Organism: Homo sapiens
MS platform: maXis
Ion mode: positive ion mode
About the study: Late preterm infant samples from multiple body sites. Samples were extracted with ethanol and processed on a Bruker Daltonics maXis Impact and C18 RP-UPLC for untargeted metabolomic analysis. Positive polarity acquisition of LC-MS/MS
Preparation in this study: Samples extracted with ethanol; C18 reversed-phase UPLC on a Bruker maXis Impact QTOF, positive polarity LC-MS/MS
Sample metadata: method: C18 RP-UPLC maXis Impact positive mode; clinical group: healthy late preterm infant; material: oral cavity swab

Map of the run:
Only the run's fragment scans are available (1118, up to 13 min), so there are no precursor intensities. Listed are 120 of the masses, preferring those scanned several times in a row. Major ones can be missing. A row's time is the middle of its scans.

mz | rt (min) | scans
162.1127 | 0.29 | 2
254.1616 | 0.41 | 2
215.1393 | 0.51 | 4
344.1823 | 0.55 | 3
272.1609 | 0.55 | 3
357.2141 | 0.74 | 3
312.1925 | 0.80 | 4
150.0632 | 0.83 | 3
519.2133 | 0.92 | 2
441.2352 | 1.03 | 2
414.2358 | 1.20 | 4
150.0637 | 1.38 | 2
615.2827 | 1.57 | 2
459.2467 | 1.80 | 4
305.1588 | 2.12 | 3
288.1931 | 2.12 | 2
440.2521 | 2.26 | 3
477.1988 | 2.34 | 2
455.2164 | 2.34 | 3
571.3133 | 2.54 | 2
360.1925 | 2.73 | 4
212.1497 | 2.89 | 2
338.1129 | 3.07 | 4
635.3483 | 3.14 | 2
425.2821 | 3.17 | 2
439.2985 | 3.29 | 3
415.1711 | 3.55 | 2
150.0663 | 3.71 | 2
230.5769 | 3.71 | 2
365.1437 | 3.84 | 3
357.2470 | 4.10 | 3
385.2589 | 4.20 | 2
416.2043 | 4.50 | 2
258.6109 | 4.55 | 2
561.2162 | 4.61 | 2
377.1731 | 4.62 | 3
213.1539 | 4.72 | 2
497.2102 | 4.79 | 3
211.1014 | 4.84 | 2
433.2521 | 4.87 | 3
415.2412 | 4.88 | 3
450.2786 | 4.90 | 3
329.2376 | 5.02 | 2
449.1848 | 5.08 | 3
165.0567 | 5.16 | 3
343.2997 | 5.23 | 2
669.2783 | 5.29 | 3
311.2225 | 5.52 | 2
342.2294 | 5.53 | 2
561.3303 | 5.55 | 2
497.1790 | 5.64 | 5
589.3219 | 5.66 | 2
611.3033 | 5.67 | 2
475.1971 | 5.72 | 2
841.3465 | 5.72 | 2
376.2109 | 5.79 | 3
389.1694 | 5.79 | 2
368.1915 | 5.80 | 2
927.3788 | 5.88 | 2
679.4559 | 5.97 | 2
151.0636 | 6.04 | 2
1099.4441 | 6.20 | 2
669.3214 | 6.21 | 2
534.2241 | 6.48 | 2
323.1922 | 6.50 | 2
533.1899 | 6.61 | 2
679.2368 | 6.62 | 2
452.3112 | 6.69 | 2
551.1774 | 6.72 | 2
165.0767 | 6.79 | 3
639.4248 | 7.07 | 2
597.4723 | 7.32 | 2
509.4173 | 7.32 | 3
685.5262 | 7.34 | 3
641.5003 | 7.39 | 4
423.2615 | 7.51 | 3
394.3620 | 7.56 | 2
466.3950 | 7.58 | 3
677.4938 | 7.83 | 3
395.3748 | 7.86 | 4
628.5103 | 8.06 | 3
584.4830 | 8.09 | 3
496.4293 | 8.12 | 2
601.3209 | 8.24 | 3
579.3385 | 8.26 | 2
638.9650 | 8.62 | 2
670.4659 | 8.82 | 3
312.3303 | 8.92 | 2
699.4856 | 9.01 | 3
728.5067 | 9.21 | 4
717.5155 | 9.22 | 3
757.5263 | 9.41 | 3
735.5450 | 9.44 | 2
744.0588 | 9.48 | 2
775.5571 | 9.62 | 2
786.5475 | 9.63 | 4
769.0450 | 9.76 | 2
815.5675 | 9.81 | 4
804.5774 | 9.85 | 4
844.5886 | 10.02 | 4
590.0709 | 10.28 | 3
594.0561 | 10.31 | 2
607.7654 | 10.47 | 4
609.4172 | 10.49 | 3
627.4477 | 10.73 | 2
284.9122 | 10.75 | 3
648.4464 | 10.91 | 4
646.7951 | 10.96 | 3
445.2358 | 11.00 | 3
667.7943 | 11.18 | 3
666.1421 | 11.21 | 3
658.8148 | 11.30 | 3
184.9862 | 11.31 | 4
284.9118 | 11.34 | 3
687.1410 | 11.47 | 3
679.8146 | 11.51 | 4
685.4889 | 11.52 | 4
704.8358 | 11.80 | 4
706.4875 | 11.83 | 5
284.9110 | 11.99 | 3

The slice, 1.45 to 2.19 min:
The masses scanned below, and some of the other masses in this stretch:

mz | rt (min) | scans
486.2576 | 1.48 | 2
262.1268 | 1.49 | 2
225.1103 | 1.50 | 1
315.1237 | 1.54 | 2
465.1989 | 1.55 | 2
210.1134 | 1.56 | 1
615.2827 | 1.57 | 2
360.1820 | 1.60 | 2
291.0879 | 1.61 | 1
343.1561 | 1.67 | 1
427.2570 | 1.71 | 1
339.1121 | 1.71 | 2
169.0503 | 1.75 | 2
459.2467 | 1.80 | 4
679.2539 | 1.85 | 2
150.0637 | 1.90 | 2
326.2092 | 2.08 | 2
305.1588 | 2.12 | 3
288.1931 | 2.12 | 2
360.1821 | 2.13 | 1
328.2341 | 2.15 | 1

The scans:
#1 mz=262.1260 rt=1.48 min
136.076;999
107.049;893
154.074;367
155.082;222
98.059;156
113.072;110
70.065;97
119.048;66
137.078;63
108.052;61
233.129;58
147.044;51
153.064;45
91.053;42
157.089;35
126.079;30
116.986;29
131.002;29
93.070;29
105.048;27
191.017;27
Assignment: [M+H]+ of C14H16N2O3; probably cyclo(tyrosyl-prolyl), O=C1NC(Cc2ccc(O)cc2)C(=O)N2CCCC12 or a near isomer. What was isolated is the M+1 isotope of that ion.

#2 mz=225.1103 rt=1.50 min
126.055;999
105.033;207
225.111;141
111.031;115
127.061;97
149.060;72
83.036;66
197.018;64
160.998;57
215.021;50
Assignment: No confident formula. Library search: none.

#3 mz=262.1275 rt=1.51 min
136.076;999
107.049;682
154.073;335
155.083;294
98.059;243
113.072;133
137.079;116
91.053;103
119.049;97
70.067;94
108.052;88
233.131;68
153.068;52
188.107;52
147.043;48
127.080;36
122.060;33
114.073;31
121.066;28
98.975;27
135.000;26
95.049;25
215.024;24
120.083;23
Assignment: [M+H]+ of C14H16N2O3; probably cyclo(tyrosyl-prolyl), O=C1NC(Cc2ccc(O)cc2)C(=O)N2CCCC12 or a near isomer. What was isolated is the M+1 isotope of that ion.

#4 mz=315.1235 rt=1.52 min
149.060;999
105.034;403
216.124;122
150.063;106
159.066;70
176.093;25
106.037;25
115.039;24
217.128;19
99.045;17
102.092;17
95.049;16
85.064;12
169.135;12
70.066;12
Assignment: [M+H]+ of C18H18O5; best candidate, uncertain: Diethylene glycol dibenzoate, O=C(OCCOCCOC(=O)c1ccccc1)c1ccccc1.
Candidates for C18H18O5 [M+H]+, with the chance of each: Diethylene glycol dibenzoate, O=C(OCCOCCOC(=O)c1ccccc1)c1ccccc1 (55%); none of these (45%)
Annotated peaks: 159.066 C7H11O4+; 149.060 C9H9O2+; 105.034 C7H5O+

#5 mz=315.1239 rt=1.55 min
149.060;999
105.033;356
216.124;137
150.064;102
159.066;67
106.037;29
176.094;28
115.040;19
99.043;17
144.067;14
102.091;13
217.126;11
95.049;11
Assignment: [M+H]+ of C18H18O5; best candidate, uncertain: Diethylene glycol dibenzoate, O=C(OCCOCCOC(=O)c1ccccc1)c1ccccc1.
Candidates for C18H18O5 [M+H]+, with the chance of each: Diethylene glycol dibenzoate, O=C(OCCOCCOC(=O)c1ccccc1)c1ccccc1 (55%); none of these (45%)
Annotated peaks: 159.066 C7H11O4+; 149.060 C9H9O2+; 105.033 C7H5O+

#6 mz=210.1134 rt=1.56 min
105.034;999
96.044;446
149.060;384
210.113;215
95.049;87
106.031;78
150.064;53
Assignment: The ion is C11H16NO3+. A better scan would help confirm this.
Candidates for C11H15NO3 [M+H]+, with the chance of each: N,N-bis(2-hydroxyethyl)benzamide, O=C(c1ccccc1)N(CCO)CCO (18%); none of these (82%)
Annotated peaks: 210.113 C11H16NO3+ precursor; 149.060 C9H9O2+ (loss of C2H7NO); 105.034 C7H5O+; 96.044 C5H6NO+; 95.049 C6H7O+

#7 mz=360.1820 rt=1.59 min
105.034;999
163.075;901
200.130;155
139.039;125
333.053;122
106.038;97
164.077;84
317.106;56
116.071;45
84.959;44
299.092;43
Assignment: [M+NH4]+ of C20H22O5; best candidate, uncertain: Di(propylene glycol) dibenzoate, CC(COCC(C)OC(=O)c1ccccc1)OC(=O)c1ccccc1.
Candidates for C20H22O5 [M+NH4]+, with the chance of each: Di(propylene glycol) dibenzoate, CC(COCC(C)OC(=O)c1ccccc1)OC(=O)c1ccccc1 (61%); 2-(2-benzoyloxypropoxy)propyl benzoate, CC(COC(=O)c1ccccc1)OCC(C)OC(=O)c1ccccc1 (14%); 2-(1-benzoyloxypropan-2-yloxy)propyl benzoate, CC(COC(=O)c1ccccc1)OC(C)COC(=O)c1ccccc1 (6%); 3-(3-benzoyloxypropoxy)propyl benzoate, O=C(OCCCOCCCOC(=O)c1ccccc1)c1ccccc1 (4%); none of these (15%)
Annotated peaks: 200.130 C10H18NO3+; 163.075 C10H11O2+; 139.039 C7H7O3+; 105.034 C7H5O+

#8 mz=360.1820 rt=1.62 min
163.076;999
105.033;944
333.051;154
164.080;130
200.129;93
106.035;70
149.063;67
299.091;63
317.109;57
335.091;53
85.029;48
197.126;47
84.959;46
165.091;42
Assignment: [M+NH4]+ of C20H22O5; best candidate, uncertain: Di(propylene glycol) dibenzoate, CC(COCC(C)OC(=O)c1ccccc1)OC(=O)c1ccccc1. Likely class: Benzene and substituted derivatives.
Candidates for C20H22O5 [M+NH4]+, with the chance of each: Di(propylene glycol) dibenzoate, CC(COCC(C)OC(=O)c1ccccc1)OC(=O)c1ccccc1 (61%); 2-(2-benzoyloxypropoxy)propyl benzoate, CC(COC(=O)c1ccccc1)OCC(C)OC(=O)c1ccccc1 (14%); 2-(1-benzoyloxypropan-2-yloxy)propyl benzoate, CC(COC(=O)c1ccccc1)OC(C)COC(=O)c1ccccc1 (6%); 3-(3-benzoyloxypropoxy)propyl benzoate, O=C(OCCCOCCCOC(=O)c1ccccc1)c1ccccc1 (4%); none of these (15%)
Annotated peaks: 200.129 C10H18NO3+; 165.091 C10H13O2+; 163.076 C10H11O2+; 105.033 C7H5O+; 85.029 C4H5O2+

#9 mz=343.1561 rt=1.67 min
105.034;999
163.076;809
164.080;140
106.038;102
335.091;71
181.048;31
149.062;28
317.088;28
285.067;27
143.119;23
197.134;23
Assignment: [M+H]+ of C20H22O5; best candidate, uncertain: Di(propylene glycol) dibenzoate, CC(COCC(C)OC(=O)c1ccccc1)OC(=O)c1ccccc1.
Candidates for C20H22O5 [M+H]+, with the chance of each: Di(propylene glycol) dibenzoate, CC(COCC(C)OC(=O)c1ccccc1)OC(=O)c1ccccc1 (60%); 2-(2-benzoyloxypropoxy)propyl benzoate, CC(COC(=O)c1ccccc1)OCC(C)OC(=O)c1ccccc1 (11%); 3-(3-benzoyloxypropoxy)propyl benzoate, O=C(OCCCOCCCOC(=O)c1ccccc1)c1ccccc1 (10%); 2-(1-benzoyloxypropan-2-yloxy)propyl benzoate, CC(COC(=O)c1ccccc1)OC(C)COC(=O)c1ccccc1 (9%); none of these (10%)
Annotated peaks: 163.076 C10H11O2+; 105.034 C7H5O+

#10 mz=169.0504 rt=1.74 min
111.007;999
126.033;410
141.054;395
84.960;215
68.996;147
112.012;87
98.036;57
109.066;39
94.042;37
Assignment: [M+H]+ of C8H8O4; best candidate, uncertain: 2,6-Dimethoxyquinone, COC1=CC(=O)C=C(OC)C1=O. Likely class: Organooxygen compounds.
Candidates for C8H8O4 [M+H]+, with the chance of each: 2,6-Dimethoxyquinone, COC1=CC(=O)C=C(OC)C1=O (60%); 2,5-Dimethoxy-1,4-benzoquinone, COC1=CC(=O)C(OC)=CC1=O (14%); 4,5-dimethoxycyclohexa-3,5-diene-1,2-dione, COC1=CC(=O)C(=O)C=C1OC (5%); 3,5-dimethoxycyclohexa-3,5-diene-1,2-dione, COC1=CC(=O)C(=O)C(OC)=C1 (4%); none of these (17%)
Annotated peaks: 141.054 C7H9O3+ (loss of CO); 111.007 C5H3O3+ (loss of C3H6O); 68.996 C3HO2+

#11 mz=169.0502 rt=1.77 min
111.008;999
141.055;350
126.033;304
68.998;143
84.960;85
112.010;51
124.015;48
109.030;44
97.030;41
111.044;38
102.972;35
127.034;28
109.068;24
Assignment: [M+H]+ of C8H8O4; best candidate, uncertain: 2,6-Dimethoxyquinone, COC1=CC(=O)C=C(OC)C1=O.
Candidates for C8H8O4 [M+H]+, with the chance of each: 2,6-Dimethoxyquinone, COC1=CC(=O)C=C(OC)C1=O (60%); 2,5-Dimethoxy-1,4-benzoquinone, COC1=CC(=O)C(OC)=CC1=O (14%); 4,5-dimethoxycyclohexa-3,5-diene-1,2-dione, COC1=CC(=O)C(=O)C=C1OC (5%); 3,5-dimethoxycyclohexa-3,5-diene-1,2-dione, COC1=CC(=O)C(=O)C(OC)=C1 (4%); none of these (17%)
Annotated peaks: 141.055 C7H9O3+ (loss of CO); 111.008 C5H3O3+ (loss of C3H6O); 109.030 C6H5O2+ (loss of C2H4O2); 97.030 C5H5O2+ (loss of C3H4O2); 68.998 C3HO2+

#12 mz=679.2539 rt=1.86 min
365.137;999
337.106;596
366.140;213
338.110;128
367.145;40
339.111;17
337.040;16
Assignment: Ranked ion formulas (unconfirmed): C40H39O10+ 0.20. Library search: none.

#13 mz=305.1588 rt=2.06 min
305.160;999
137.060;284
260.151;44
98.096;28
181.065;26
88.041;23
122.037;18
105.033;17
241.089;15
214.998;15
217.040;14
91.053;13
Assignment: Likely Hexaethylene glycol, OCCOCCOCCOCCOCCOCCO (C12H26O7, [M+Na]+). This ion alone may not settle the call.
Annotated peaks: 305.160 C12H26NaO7+ precursor; 137.060 C8H9O2+; 105.033 C7H5O+

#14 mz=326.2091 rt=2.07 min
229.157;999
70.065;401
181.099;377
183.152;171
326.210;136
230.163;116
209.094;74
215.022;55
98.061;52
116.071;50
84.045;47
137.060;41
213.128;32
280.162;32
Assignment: Likely formula C16H27N3O4 ([M+H]+, ion C16H28N3O4+).
Annotated peaks: 326.210 C16H28N3O4+ precursor; 181.099 C14H13+; 137.060 C8H9O2+; 116.071 C5H10NO2+; 98.061 C5H8NO+; 84.045 C4H6NO+; 70.065 C4H8N+

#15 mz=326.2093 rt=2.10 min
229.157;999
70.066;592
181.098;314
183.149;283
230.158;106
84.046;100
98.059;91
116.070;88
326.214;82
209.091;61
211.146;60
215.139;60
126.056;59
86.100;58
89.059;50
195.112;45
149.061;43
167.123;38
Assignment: Likely formula C16H27N3O4 ([M+H]+, ion C16H28N3O4+).
Annotated peaks: 215.139 C10H19N2O3+; 211.146 C11H19N2O2+; 209.091 C10H13N2O3+; 195.112 C10H15N2O2+; 183.149 C10H19N2O+; 181.098 C9H13N2O2+; 149.061 C9H9O2+; 126.056 C6H8NO2+; 116.070 C5H10NO2+; 98.059 C5H8NO+; 84.046 C4H6NO+; 70.066 C4H8N+

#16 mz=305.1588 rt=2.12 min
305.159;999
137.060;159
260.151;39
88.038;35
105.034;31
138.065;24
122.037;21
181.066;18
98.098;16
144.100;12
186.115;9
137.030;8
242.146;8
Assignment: Likely Hexaethylene glycol, OCCOCCOCCOCCOCCOCCO (C12H26O7, [M+Na]+). This ion alone may not settle the call.
Annotated peaks: 305.159 C12H26NaO7+ precursor; 137.060 C8H9O2+; 105.034 C7H5O+

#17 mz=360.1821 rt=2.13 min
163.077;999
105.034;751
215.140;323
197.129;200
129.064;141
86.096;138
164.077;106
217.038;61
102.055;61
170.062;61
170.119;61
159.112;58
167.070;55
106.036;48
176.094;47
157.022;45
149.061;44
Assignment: Ion formula probably C20H26NO5+. Some main peaks are unassigned, so the spectrum may be mixed.

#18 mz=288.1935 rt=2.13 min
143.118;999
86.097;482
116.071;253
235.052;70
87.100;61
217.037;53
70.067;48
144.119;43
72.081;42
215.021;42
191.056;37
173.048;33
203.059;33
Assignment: Likely formula C13H25N3O4 ([M+H]+, ion C13H26N3O4+). A better scan would help confirm this.
Candidates for C13H25N3O4 [M+H]+, with the chance of each: Gly-Ile-Val, CCC(C)C(NC(=O)CN)C(=O)NC(C(=O)O)C(C)C (8%); Gly-Leu-Val, CC(C)CC(NC(=O)CN)C(=O)NC(C(=O)O)C(C)C (5%); Leu-Gly-Val, CC(C)CC(N)C(=O)NCC(=O)NC(C(=O)O)C(C)C (3%); none of these (84%)
Annotated peaks: 143.118 C7H15N2O+; 116.071 C5H10NO2+; 86.097 C5H12N+; 72.081 C4H10N+; 70.067 C4H8N+

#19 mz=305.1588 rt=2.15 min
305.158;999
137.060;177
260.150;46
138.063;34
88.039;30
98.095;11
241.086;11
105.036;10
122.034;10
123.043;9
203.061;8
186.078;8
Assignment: Likely Hexaethylene glycol, OCCOCCOCCOCCOCCOCCO (C12H26O7, [M+Na]+). This ion alone may not settle the call.
Annotated peaks: 305.158 C12H26NaO7+ precursor; 137.060 C8H9O2+

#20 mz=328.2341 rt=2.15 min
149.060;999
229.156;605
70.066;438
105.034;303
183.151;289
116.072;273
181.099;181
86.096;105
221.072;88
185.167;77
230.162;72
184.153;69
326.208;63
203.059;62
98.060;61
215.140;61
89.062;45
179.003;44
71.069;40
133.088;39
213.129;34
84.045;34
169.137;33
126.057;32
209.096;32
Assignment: Ion formula probably C14H34NO7+. The call may need more than this one scan.
Annotated peaks: 149.060 C9H9O2+; 105.034 C7H5O+

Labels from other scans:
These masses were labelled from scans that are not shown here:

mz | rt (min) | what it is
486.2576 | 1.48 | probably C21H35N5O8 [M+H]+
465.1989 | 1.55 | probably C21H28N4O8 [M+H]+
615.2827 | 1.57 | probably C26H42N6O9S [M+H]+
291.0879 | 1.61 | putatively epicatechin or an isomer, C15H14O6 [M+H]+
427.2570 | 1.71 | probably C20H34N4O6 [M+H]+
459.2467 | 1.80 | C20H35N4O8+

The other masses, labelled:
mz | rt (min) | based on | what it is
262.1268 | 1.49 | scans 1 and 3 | perhaps an isotope peak of C14H17N2O3+
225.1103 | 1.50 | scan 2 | unknown
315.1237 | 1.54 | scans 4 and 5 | tentatively Diethylene glycol dibenzoate, C18H18O5 [M+H]+, usually a lab contaminant
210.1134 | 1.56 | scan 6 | probably C11H16NO3+
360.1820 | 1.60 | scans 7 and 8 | tentatively Di(propylene glycol) dibenzoate, C20H22O5 [M+NH4]+, usually a lab contaminant
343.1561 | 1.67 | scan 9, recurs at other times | tentatively Di(propylene glycol) dibenzoate, C20H22O5 [M+H]+, usually a lab contaminant (perhaps background, or a peak's tail)
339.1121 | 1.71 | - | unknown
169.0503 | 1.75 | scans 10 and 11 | tentatively 2,6-Dimethoxyquinone, C8H8O4 [M+H]+
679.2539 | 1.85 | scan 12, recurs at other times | unknown (perhaps background, or a peak's tail)
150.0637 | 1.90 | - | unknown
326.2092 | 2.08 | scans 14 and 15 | probably C16H27N3O4 [M+H]+
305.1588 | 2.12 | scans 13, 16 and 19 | likely Hexaethylene glycol, C12H26O7 [M+Na]+, usually a lab contaminant
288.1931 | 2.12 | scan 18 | probably C13H25N3O4 [M+H]+
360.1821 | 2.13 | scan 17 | tentatively C20H26NO5+ (the spectrum may be mixed)
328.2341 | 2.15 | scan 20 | tentatively C14H34NO7+